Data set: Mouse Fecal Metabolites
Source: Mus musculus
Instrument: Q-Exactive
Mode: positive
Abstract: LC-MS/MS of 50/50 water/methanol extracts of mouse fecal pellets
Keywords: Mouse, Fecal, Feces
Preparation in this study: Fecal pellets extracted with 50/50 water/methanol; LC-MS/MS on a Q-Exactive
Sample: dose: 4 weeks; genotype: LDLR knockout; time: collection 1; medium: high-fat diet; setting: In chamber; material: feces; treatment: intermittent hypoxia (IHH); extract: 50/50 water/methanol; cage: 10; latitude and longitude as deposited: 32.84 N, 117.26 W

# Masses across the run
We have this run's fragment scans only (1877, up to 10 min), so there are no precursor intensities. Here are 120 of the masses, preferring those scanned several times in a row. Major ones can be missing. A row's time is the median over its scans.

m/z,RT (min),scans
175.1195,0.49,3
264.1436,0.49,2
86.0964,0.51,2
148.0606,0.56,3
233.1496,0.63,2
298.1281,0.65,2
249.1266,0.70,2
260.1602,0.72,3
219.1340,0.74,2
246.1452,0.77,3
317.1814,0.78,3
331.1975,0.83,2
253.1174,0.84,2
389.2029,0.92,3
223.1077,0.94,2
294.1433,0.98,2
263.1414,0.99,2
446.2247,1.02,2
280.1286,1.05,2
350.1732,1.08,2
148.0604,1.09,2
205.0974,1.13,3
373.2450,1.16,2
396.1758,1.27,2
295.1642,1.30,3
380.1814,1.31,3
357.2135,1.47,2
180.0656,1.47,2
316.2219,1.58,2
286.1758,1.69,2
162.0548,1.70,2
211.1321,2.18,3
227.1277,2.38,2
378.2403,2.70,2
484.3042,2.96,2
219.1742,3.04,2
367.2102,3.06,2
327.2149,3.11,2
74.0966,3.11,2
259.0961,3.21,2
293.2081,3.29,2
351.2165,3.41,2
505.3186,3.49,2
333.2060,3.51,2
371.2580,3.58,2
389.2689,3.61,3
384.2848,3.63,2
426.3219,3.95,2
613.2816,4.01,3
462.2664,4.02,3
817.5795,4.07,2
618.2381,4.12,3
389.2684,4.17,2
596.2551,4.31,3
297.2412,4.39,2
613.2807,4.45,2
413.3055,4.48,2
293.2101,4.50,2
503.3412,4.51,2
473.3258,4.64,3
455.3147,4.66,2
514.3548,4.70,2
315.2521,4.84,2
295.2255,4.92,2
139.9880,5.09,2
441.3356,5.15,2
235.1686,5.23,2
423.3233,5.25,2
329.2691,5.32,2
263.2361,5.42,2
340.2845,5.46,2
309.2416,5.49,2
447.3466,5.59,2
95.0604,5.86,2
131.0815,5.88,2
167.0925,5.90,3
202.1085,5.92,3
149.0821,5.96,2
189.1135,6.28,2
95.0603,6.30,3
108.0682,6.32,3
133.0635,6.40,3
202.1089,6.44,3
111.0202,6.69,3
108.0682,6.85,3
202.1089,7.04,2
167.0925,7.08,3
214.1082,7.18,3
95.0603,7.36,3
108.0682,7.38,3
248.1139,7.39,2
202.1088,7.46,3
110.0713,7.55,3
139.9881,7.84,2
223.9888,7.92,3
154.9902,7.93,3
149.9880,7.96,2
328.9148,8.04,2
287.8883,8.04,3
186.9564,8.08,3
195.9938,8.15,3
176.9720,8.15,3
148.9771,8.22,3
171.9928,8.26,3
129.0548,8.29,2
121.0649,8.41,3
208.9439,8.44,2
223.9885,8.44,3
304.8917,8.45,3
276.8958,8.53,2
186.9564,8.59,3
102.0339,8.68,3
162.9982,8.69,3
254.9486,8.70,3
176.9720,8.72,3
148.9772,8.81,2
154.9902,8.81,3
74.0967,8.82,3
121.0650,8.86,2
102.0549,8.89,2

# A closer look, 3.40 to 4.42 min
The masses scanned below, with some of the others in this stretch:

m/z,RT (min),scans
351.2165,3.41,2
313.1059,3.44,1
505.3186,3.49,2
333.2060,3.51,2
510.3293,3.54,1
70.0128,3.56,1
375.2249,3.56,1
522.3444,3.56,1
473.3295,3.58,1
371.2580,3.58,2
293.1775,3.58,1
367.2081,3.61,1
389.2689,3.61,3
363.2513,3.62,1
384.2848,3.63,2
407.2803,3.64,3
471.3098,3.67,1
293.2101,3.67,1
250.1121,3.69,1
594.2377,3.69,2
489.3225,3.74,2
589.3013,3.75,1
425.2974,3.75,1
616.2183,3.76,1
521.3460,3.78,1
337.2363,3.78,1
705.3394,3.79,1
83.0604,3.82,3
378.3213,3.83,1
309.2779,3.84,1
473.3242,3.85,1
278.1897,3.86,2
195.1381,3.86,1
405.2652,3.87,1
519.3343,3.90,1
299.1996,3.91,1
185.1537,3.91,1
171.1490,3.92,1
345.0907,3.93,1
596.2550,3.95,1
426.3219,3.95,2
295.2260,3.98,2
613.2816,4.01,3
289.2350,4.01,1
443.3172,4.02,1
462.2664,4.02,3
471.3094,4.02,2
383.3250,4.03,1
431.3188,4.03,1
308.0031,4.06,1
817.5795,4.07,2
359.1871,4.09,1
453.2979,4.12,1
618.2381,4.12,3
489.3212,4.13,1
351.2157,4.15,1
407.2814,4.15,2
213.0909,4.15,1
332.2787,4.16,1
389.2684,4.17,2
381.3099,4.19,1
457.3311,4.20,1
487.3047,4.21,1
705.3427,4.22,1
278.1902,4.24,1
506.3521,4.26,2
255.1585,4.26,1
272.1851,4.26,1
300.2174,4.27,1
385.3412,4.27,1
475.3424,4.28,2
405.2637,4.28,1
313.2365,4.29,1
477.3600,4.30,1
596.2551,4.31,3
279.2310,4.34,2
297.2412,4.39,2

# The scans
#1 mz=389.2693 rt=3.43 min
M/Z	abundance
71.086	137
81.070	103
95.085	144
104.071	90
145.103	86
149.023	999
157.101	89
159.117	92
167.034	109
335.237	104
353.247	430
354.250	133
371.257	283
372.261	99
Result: C24H37O4+; most likely C24H36O4 as [M+H]+. No structure assigned. (p = 0.79).
Structure candidates for C24H36O4 [M+H]+, most likely first: 3,12-Diketocholanic acid, CC(CCC(=O)O)C1CCC2C3CCC4CC(=O)CCC4(C)C3CC(=O)C12C 0.06; CC(=O)OC1CCC2(C)C(CC=C3C2CCC2(C)C3CCC2C(C)C(=O)O)C1 0.06; other 0.88
Peak assignments: 71.086 C5H11+; 81.070 C6H9+; 95.085 C7H11+; 149.023 C8H5O3+; 157.101 C12H13+; 159.117 C12H15+; 167.034 C8H7O4+; 335.237 C24H31O+ (3 H2O lost); 353.247 C24H33O2+ (2 H2O lost); 371.257 C24H35O3+ (H2O lost)

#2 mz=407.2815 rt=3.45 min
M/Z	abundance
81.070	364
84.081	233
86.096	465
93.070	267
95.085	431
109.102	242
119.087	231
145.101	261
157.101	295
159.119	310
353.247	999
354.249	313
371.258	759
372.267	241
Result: Small ions: 157.101 C12H13+, 145.101 C11H13+, 109.102 C8H13+, 86.096 C5H12N+, 84.081 C5H10N+, 81.070 C6H9+. No confident formula. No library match.

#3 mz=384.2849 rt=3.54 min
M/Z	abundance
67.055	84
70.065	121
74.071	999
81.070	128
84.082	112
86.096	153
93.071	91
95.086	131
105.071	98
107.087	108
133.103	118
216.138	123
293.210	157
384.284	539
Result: Best ion formula, uncertain: C23H39NNaO2+. Another ion of the same compound would help confirm this. (p = 0.52).
Peak assignments: 67.055 C5H7+; 70.065 C4H8N+; 81.070 C6H9+; 84.082 C5H10N+; 86.096 C5H12N+; 93.071 C7H9+; 95.086 C7H11+; 105.071 C8H9+; 107.087 C8H11+; 384.284 precursor

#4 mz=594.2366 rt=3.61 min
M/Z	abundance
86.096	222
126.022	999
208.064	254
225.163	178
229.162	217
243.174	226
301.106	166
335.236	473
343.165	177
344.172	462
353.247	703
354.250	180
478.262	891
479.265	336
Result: C26H44NO10S2+; most likely C26H43NO10S2 as [M+H]+. No structure assigned. (p = 0.78). Likely class: Steroids and steroid derivatives.
Peak assignments: 86.096 C5H12N+; 126.022 C2H8NO3S+; 208.064 C7H14NO4S+; 225.163 C17H21+; 229.162 C13H25OS+; 243.174 C17H23O+; 335.236 C24H31O+; 353.247 C24H33O2+

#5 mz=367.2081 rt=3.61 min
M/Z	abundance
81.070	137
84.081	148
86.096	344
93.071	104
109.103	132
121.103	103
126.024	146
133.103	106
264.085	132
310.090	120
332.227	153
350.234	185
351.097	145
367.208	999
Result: Small ions: 121.103 C9H13+, 109.103 C8H13+, 93.071 C7H9+, 86.096 C5H12N+, 84.081 C5H10N+, 81.070 C6H9+. No confident formula. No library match.

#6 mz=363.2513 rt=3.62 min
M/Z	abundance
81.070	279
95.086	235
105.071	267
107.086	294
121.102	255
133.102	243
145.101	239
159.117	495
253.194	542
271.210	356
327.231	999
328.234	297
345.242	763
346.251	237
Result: Neutral losses: H2O to 345.242, 2 H2O to 327.231. Small ions: 145.101 C11H13+, 133.102 C10H13+, 121.102 C9H13+, 107.086 C8H11+, 95.086 C7H11+, 81.070 C6H9+. No confident formula. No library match.

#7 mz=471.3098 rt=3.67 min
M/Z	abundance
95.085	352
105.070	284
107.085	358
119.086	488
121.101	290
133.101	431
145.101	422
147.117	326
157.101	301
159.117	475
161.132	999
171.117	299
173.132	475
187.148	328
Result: C29H43O5+; most likely C29H42O5 as [M+H]+. No structure assigned. (p = 0.86).
Peak assignments: 95.085 C7H11+; 105.070 C8H9+; 107.085 C8H11+; 119.086 C9H11+; 121.101 C9H13+; 133.101 C10H13+; 145.101 C11H13+; 147.117 C11H15+; 157.101 C12H13+; 159.117 C12H15+; 161.132 C12H17+; 171.117 C13H15+; 173.132 C13H17+; 187.148 C14H19+

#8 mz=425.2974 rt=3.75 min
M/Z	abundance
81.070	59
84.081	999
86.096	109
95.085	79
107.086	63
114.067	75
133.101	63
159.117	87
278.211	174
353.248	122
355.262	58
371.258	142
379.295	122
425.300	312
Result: Neutral losses: CH2O2 to 379.295. Small ions: 133.101 C10H13+, 107.086 C8H11+, 95.085 C7H11+, 86.096 C5H12N+, 84.081 C5H10N+, 81.070 C6H9+. Tentative formulas, best first: C23H41N2O5+ 0.24. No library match.

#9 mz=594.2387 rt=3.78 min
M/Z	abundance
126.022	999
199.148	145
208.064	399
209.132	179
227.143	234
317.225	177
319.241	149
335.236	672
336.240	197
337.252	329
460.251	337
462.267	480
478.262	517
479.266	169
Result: Best ion formula, uncertain: C26H44NO10S2+. (p = 0.64). Likely class: Steroids and steroid derivatives.
Peak assignments: 126.022 C2H8NO3S+; 199.148 C15H19+; 208.064 C7H14NO4S+; 209.132 C16H17+; 227.143 C16H19O+; 317.225 C24H29+; 319.241 C24H31+; 335.236 C24H31O+; 337.252 C24H33O+

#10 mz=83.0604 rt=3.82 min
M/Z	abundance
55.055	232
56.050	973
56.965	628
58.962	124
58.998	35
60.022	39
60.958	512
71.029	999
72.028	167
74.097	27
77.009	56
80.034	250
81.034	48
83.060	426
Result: The ion is C4H7N2+. A better scan would help confirm this. Much of the strong signal is not assigned to this ion.

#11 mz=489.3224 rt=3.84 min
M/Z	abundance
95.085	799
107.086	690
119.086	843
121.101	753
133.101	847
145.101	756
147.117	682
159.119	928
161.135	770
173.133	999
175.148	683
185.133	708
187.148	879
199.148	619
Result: C29H45O6+; most likely C29H44O6 as [M+H]+. No structure assigned. (p = 0.79).
Structure candidates for C29H44O6 [M+H]+, most likely first: CC1(C)CCC2(C(=O)O)CCC3=C(CCC4C3(C)CCC3C4(C)CC(O)C(O)C3(C)C(=O)O)C2C1 0.28; other 0.72
Peak assignments: 95.085 C7H11+; 107.086 C8H11+; 119.086 C9H11+; 121.101 C9H13+; 133.101 C10H13+; 145.101 C11H13+; 147.117 C11H15+; 173.133 C13H17+; 175.148 C13H19+; 185.133 C14H17+; 187.148 C14H19+; 199.148 C15H19+

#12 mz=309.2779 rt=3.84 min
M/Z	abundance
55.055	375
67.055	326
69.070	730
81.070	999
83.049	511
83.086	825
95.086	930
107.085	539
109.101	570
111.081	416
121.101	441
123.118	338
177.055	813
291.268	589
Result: Neutral losses: H2O to 291.268. Small ions: 123.118 C9H15+, 121.101 C9H13+, 109.101 C8H13+, 107.085 C8H11+, 95.086 C7H11+, 83.086 C6H11+, 81.070 C6H9+, 69.070 C5H9+, 67.055 C5H7+, 55.055 C4H7+. No confident formula. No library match.

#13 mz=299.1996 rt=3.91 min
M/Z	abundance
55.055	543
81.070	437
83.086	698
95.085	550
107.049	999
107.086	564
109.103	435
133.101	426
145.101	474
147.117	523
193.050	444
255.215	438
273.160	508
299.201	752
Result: Small ions: 147.117 C11H15+, 145.101 C11H13+, 133.101 C10H13+, 109.103 C8H13+, 107.086 C8H11+, 95.085 C7H11+, 83.086 C6H11+, 81.070 C6H9+, 55.055 C4H7+. No confident formula. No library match.

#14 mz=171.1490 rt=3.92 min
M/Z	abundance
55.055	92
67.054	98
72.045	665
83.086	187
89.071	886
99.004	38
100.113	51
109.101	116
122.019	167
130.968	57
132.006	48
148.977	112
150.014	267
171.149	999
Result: Tentatively 3-Cyclohexyl-1,1-dimethylurea, CN(C)C(=O)NC1CCCCC1 (C9H18N2O, [M+H]+). (p = 0.62).
Structure candidates for C9H18N2O [M+H]+, most likely first: 3-Cyclohexyl-1,1-dimethylurea, CN(C)C(=O)NC1CCCCC1 0.62; other 0.38
Peak assignments: 55.055 C4H7+; 67.054 C5H7+; 72.045 C3H6NO+ (C6H13N lost); 83.086 C6H11+ (C3H8N2O lost); 89.071 C3H9N2O+ (C6H10 lost); 100.113 C6H14N+ (C3H5NO lost); 109.101 C8H13+ (CH6N2O lost); 171.149 precursor

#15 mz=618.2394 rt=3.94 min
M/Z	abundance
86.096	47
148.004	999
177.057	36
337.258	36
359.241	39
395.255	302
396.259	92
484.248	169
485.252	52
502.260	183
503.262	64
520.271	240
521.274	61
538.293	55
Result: [M+Na]+ of C26H45NO10S2; a weak lead is 3-Sulfocholyltaurine, CC(CCC(=O)NCCS(=O)(=O)O)C1CCC2C3C(O)CC4CC(OS(=O)(=O)O)CCC4(C)C3CC(O)C12C or something close to it. (p = 0.52). Likely class: Steroids and steroid derivatives.
Structure candidates for C26H45NO10S2 [M+Na]+, most likely first: 3-Sulfocholyltaurine, CC(CCC(=O)NCCS(=O)(=O)O)C1CCC2C3C(O)CC4CC(OS(=O)(=O)O)CCC4(C)C3CC(O)C12C 0.14; CC(CCC(=O)NCCS(=O)(=O)O)C1CCC2C3C(OS(=O)(=O)O)CC4CC(O)CCC4(C)C3CC(O)C12C 0.09; CC(CCC(=O)NCCS(=O)(=O)O)C1CCC2C3C(OS(=O)(=O)O)C(O)C4CC(O)CCC4(C)C3CCC12C 0.07; other 0.70
Peak assignments: 86.096 C5H12N+; 520.271 C26H43NNaO6S+ (H2O4S lost)

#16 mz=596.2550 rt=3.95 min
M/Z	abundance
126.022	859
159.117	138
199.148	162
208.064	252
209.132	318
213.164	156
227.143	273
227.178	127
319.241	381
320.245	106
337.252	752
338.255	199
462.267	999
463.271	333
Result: [M+H]+ of C26H45NO10S2; a weak lead is 3-Sulfocholyltaurine, CC(CCC(=O)NCCS(=O)(=O)O)C1CCC2C3C(O)CC4CC(OS(=O)(=O)O)CCC4(C)C3CC(O)C12C or something close to it. (p = 0.52). Likely class: Steroids and steroid derivatives.
Structure candidates for C26H45NO10S2 [M+H]+, most likely first: 3-Sulfocholyltaurine, CC(CCC(=O)NCCS(=O)(=O)O)C1CCC2C3C(O)CC4CC(OS(=O)(=O)O)CCC4(C)C3CC(O)C12C 0.40; CC(CCC(=O)NCCS(=O)(=O)O)C1CCC2C3C(OS(=O)(=O)O)CC4CC(O)CCC4(C)C3CC(O)C12C 0.13; CC(CCC(=O)NCCS(=O)(=O)O)C1CCC2C3C(OS(=O)(=O)O)C(O)C4CC(O)CCC4(C)C3CCC12C 0.06; other 0.41
Peak assignments: 126.022 C2H8NO3S+; 159.117 C12H15+; 199.148 C15H19+; 208.064 C7H14NO4S+; 209.132 C16H17+; 213.164 C16H21+; 227.143 C16H19O+; 227.178 C17H23+; 319.241 C24H31+; 337.252 C24H33O+

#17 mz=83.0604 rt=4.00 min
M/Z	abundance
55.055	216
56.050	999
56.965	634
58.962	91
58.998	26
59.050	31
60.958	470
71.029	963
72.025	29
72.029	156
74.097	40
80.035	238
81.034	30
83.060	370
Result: The ion is C4H7N2+. A better scan would help confirm this. Much of the strong signal is not assigned to this ion.

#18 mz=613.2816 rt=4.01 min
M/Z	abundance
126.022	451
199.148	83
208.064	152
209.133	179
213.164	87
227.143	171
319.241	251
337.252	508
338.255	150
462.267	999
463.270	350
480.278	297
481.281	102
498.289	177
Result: Elutes with scan 16, and the two masses fit one molecule, C26H45NO10S2, as [M+H]+ there and [M+NH4]+ here. [M+NH4]+ of C26H45NO10S2; a weak lead is 3-Sulfocholyltaurine, CC(CCC(=O)NCCS(=O)(=O)O)C1CCC2C3C(O)CC4CC(OS(=O)(=O)O)CCC4(C)C3CC(O)C12C or something close to it. (p = 0.52). Likely class: Steroids and steroid derivatives.
Structure candidates for C26H45NO10S2 [M+NH4]+, most likely first: 3-Sulfocholyltaurine, CC(CCC(=O)NCCS(=O)(=O)O)C1CCC2C3C(O)CC4CC(OS(=O)(=O)O)CCC4(C)C3CC(O)C12C 0.28; CC(CCC(=O)NCCS(=O)(=O)O)C1CCC2C3C(OS(=O)(=O)O)CC4CC(O)CCC4(C)C3CC(O)C12C 0.14; CC(CCC(=O)NCCS(=O)(=O)O)C1CCC2C3C(O)CC4CC(O)CCC4(C)C3CC(OS(=O)(=O)O)C12C (in silico) 0.03; other 0.55
Peak assignments: 126.022 C2H8NO3S+; 199.148 C15H19+; 208.064 C7H14NO4S+; 213.164 C16H21+; 227.143 C16H19O+; 498.289 C23H48NO6S2+

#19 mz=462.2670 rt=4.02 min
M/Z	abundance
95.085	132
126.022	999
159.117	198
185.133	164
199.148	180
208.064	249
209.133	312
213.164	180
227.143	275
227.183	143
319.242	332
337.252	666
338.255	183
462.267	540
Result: Best ion formula, uncertain: C26H40NO4S+. (p = 0.64).
Peak assignments: 95.085 C7H11+; 126.022 C2H8NO3S+; 159.117 C12H15+; 185.133 C14H17+; 199.148 C15H19+; 208.064 C7H14NO4S+; 209.133 C16H17+; 213.164 C16H21+; 227.143 C16H19O+; 227.183 C14H27S+; 319.242 C24H31+; 337.252 C24H33O+; 462.267 precursor

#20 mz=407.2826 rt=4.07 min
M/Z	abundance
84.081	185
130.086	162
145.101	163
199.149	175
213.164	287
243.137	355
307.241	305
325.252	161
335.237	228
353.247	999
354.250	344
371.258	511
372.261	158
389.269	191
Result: Small ions: 145.101 C11H13+, 84.081 C5H10N+. Tentative formulas, best first: C23H40N2O2P+ 0.09. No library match.

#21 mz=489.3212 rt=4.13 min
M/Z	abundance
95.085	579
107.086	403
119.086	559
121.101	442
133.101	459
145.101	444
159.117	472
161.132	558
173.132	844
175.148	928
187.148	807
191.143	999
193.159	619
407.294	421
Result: Small ions: 145.101 C11H13+, 133.101 C10H13+, 121.101 C9H13+, 119.086 C9H11+, 107.086 C8H11+. No confident formula. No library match.

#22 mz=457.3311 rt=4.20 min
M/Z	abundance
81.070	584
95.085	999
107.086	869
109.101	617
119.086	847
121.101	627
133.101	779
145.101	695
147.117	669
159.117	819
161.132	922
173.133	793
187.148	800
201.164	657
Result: The ion is C29H45O4+. (p = 1.00).
Peak assignments: 81.070 C6H9+; 95.085 C7H11+; 107.086 C8H11+; 109.101 C8H13+; 119.086 C9H11+; 121.101 C9H13+; 133.101 C10H13+; 145.101 C11H13+; 147.117 C11H15+; 159.117 C12H15+; 161.132 C12H17+; 173.133 C13H17+; 187.148 C14H19+; 201.164 C15H21+

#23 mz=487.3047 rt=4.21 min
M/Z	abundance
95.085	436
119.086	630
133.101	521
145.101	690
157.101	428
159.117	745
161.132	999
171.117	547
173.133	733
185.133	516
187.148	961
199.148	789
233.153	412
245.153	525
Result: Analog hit: ilexgeninA | CC1CCC2(C(=O)O)CCC3(C)C(=CCC4C5(C)CCC(O)C(C)(C(=O)O)C5CCC43C)C2C1(C)O | [M+H]+ | delta -16.0313 | -CH4. So [M+H]+ of C29H42O6. The link is tentative.
Peak assignments: 95.085 C7H11+; 119.086 C9H11+; 133.101 C10H13+; 145.101 C11H13+; 157.101 C12H13+; 159.117 C12H15+; 161.132 C12H17+; 171.117 C13H15+; 173.133 C13H17+; 185.133 C14H17+; 187.148 C14H19+; 199.148 C15H19+

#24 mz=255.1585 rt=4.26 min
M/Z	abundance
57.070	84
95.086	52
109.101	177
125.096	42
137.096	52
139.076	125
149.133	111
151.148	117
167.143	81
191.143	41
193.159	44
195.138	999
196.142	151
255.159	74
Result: The ion is C14H23O4+. (p = 0.99).
Peak assignments: 57.070 C4H9+; 95.086 C7H11+; 109.101 C8H13+; 125.096 C8H13O+; 137.096 C9H13O+; 139.076 C8H11O2+; 149.133 C11H17+; 151.148 C11H19+; 167.143 C11H19O+ (C3H4O3 lost); 191.143 C13H19O+ (CH2O2 + H2O lost); 193.159 C13H21O+ (CH2O3 lost); 195.138 C12H19O2+ (C2H4O2 lost); 255.159 precursor

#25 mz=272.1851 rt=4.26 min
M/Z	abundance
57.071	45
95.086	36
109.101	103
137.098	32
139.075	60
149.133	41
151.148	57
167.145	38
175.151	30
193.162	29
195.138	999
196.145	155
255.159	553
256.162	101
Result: The ion is C14H26NO4+. (p = 1.00).
Peak assignments: 57.071 C4H9+; 109.101 C8H13+; 139.075 C8H11O2+; 149.133 C11H17+; 151.148 C11H19+; 195.138 C12H19O2+ (C2H7NO2 lost); 255.159 C14H23O4+ (NH3 lost)

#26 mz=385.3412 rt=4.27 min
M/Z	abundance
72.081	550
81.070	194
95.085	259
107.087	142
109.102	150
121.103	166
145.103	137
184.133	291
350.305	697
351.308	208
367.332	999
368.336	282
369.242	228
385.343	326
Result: C22H45N2O3+; most likely C22H44N2O3 as [M+H]+. No structure assigned. (p = 0.93).
Peak assignments: 72.081 C4H10N+; 81.070 C6H9+; 95.085 C7H11+; 107.087 C8H11+; 109.102 C8H13+; 121.103 C9H13+; 184.133 C10H18NO2+; 350.305 C22H40NO2+ (H2O + NH3 lost); 367.332 C22H43N2O2+ (H2O lost); 385.343 precursor

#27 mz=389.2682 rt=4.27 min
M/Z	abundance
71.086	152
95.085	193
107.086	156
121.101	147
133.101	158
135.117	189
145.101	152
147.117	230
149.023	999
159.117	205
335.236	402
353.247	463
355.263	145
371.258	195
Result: The ion is C24H37O4+. (p = 1.00). Likely class: Steroids and steroid derivatives.
Peak assignments: 71.086 C5H11+; 95.085 C7H11+; 107.086 C8H11+; 121.101 C9H13+; 133.101 C10H13+; 135.117 C10H15+; 145.101 C11H13+; 147.117 C11H15+; 149.023 C8H5O3+; 159.117 C12H15+; 335.236 C24H31O+ (3 H2O lost); 353.247 C24H33O2+ (2 H2O lost); 371.258 C24H35O3+ (H2O lost)

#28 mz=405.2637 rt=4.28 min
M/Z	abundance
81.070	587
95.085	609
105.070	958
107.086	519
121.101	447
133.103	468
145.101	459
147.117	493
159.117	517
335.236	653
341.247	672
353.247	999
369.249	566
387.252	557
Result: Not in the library, but it fragments like a known compound (COC(=O)CCC(C)C1CCC2C3C(=O)C(O)C4CC(O)CCC4(C)C3CCC12C) offset by -16.0313 = -CH4. Ion C24H37O5+, neutral C24H36O5. The formula is firmer than the structure.
Peak assignments: 81.070 C6H9+; 95.085 C7H11+; 105.070 C8H9+; 107.086 C8H11+; 121.101 C9H13+; 145.101 C11H13+; 147.117 C11H15+; 159.117 C12H15+; 341.247 C23H33O2+ (CH2O2 + H2O lost); 387.252 C24H35O4+ (H2O lost)

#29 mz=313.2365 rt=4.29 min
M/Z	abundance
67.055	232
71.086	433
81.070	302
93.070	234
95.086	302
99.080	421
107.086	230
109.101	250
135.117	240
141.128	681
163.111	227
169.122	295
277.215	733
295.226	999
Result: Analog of FA 18:2;O; mass difference +15.9949, +O. Ion C18H33O4+, neutral C18H32O4. Treat the relationship as a lead only.
Peak assignments: 67.055 C5H7+; 71.086 C5H11+; 81.070 C6H9+; 93.070 C7H9+; 95.086 C7H11+; 99.080 C6H11O+; 107.086 C8H11+; 109.101 C8H13+; 135.117 C10H15+; 163.111 C11H15O+; 169.122 C10H17O2+; 277.215 C18H29O2+ (2 H2O lost); 295.226 C18H31O3+ (H2O lost)

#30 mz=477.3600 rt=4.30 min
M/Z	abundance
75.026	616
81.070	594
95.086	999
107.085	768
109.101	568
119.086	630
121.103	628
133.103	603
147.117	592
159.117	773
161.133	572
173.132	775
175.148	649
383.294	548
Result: The ion is C29H49O5+. (p = 0.97).
Peak assignments: 81.070 C6H9+; 95.086 C7H11+; 107.085 C8H11+; 109.101 C8H13+; 119.086 C9H11+; 121.103 C9H13+; 147.117 C11H15+; 159.117 C12H15+; 161.133 C12H17+; 173.132 C13H17+; 175.148 C13H19+; 383.294 C26H39O2+

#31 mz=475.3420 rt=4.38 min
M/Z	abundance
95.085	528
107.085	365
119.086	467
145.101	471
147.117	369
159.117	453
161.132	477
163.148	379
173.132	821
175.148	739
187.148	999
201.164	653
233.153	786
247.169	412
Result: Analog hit: ilexgeninA | CC1CCC2(C(=O)O)CCC3(C)C(=CCC4C5(C)CCC(O)C(C)(C(=O)O)C5CCC43C)C2C1(C)O | [M+H]+ | delta -27.9949 | -CO. That gives C29H46O5 ([M+H]+). The formula is firmer than the structure.
Peak assignments: 95.085 C7H11+; 107.085 C8H11+; 119.086 C9H11+; 145.101 C11H13+; 147.117 C11H15+; 159.117 C12H15+; 161.132 C12H17+; 163.148 C12H19+; 173.132 C13H17+; 175.148 C13H19+; 187.148 C14H19+; 201.164 C15H21+; 247.169 C16H23O2+

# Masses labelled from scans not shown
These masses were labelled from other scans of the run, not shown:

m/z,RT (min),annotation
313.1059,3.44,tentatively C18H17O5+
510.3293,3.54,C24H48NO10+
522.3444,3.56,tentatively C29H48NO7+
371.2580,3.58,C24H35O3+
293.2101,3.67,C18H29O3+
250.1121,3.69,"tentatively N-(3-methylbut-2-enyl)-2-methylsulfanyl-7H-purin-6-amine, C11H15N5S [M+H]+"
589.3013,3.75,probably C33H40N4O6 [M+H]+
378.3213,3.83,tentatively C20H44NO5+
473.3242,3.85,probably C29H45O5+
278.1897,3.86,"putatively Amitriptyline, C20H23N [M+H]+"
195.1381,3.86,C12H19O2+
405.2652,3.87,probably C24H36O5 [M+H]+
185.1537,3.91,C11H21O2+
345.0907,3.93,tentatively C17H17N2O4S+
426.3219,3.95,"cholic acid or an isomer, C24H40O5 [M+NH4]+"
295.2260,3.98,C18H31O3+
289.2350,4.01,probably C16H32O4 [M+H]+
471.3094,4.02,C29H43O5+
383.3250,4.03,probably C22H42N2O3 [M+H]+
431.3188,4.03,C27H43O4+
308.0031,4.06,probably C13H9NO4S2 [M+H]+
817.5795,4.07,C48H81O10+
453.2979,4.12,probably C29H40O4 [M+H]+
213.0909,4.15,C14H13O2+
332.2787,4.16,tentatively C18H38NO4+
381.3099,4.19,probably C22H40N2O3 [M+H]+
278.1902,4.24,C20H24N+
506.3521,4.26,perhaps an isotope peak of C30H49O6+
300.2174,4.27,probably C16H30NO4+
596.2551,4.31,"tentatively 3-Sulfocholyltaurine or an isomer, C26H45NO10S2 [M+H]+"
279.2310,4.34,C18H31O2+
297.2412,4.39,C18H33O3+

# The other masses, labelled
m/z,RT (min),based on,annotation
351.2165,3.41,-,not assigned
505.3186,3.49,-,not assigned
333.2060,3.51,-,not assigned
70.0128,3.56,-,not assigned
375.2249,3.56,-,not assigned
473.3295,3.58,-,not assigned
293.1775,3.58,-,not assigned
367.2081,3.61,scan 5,not assigned
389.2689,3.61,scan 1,probably C24H36O4 [M+H]+
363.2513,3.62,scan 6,not assigned
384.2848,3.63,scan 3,tentatively C23H39NNaO2+
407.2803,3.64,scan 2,not assigned
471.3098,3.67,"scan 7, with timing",probably [M+H-H2O]+ of the molecule that gives 489.3225 (C29H44O6)
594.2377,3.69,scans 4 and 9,probably C26H43NO10S2 [M+H]+
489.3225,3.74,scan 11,probably C29H44O6 [M+H]+
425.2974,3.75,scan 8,not assigned
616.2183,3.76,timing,probably [M+Na]+ of the molecule that gives 594.2377 (C26H43NO10S2)
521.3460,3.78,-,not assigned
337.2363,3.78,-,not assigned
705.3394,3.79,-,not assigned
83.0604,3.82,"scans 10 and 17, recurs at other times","probably C4H7N2+ (the spectrum may be mixed) (perhaps background, or a peak's tail)"
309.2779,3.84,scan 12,not assigned
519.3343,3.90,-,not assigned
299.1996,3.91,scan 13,not assigned
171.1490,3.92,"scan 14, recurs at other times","tentatively 3-Cyclohexyl-1,1-dimethylurea, C9H18N2O [M+H]+ (perhaps background, or a peak's tail)"
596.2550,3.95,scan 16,"tentatively 3-Sulfocholyltaurine or an isomer, C26H45NO10S2 [M+H]+"
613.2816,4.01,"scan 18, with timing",probably [M+NH4]+ of the molecule that gives 596.2550 (tentatively 3-Sulfocholyltaurine or an isomer)
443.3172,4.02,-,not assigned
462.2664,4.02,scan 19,tentatively C26H40NO4S+
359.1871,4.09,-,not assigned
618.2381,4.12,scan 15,"tentatively 3-Sulfocholyltaurine or an isomer, C26H45NO10S2 [M+Na]+"
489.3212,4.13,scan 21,not assigned
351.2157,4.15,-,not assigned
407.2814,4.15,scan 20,not assigned
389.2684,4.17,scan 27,C24H37O4+
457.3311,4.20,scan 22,C29H45O4+
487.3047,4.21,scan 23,probably C29H42O6 [M+H]+
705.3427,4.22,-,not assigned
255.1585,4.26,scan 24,C14H23O4+
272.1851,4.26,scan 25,C14H26NO4+
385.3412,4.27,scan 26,probably C22H44N2O3 [M+H]+
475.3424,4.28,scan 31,probably C29H46O5 [M+H]+
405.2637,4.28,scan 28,C24H37O5+
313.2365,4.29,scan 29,C18H33O4+
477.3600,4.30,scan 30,C29H49O5+

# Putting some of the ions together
- At 3.69 min, 2 masses probably come from one molecule, C26H43NO10S2: 594.2377 [M+H]+ and 616.2183 [M+Na]+.
- At 3.74 min, 2 masses probably come from one molecule, C29H44O6: 489.3225 [M+H]+ and 471.3098 [M+H-H2O]+.
- At 3.95 min, 2 masses probably come from one molecule, tentatively 3-Sulfocholyltaurine or an isomer (C26H45NO10S2): 596.2550 [M+H]+ and 613.2816 [M+NH4]+.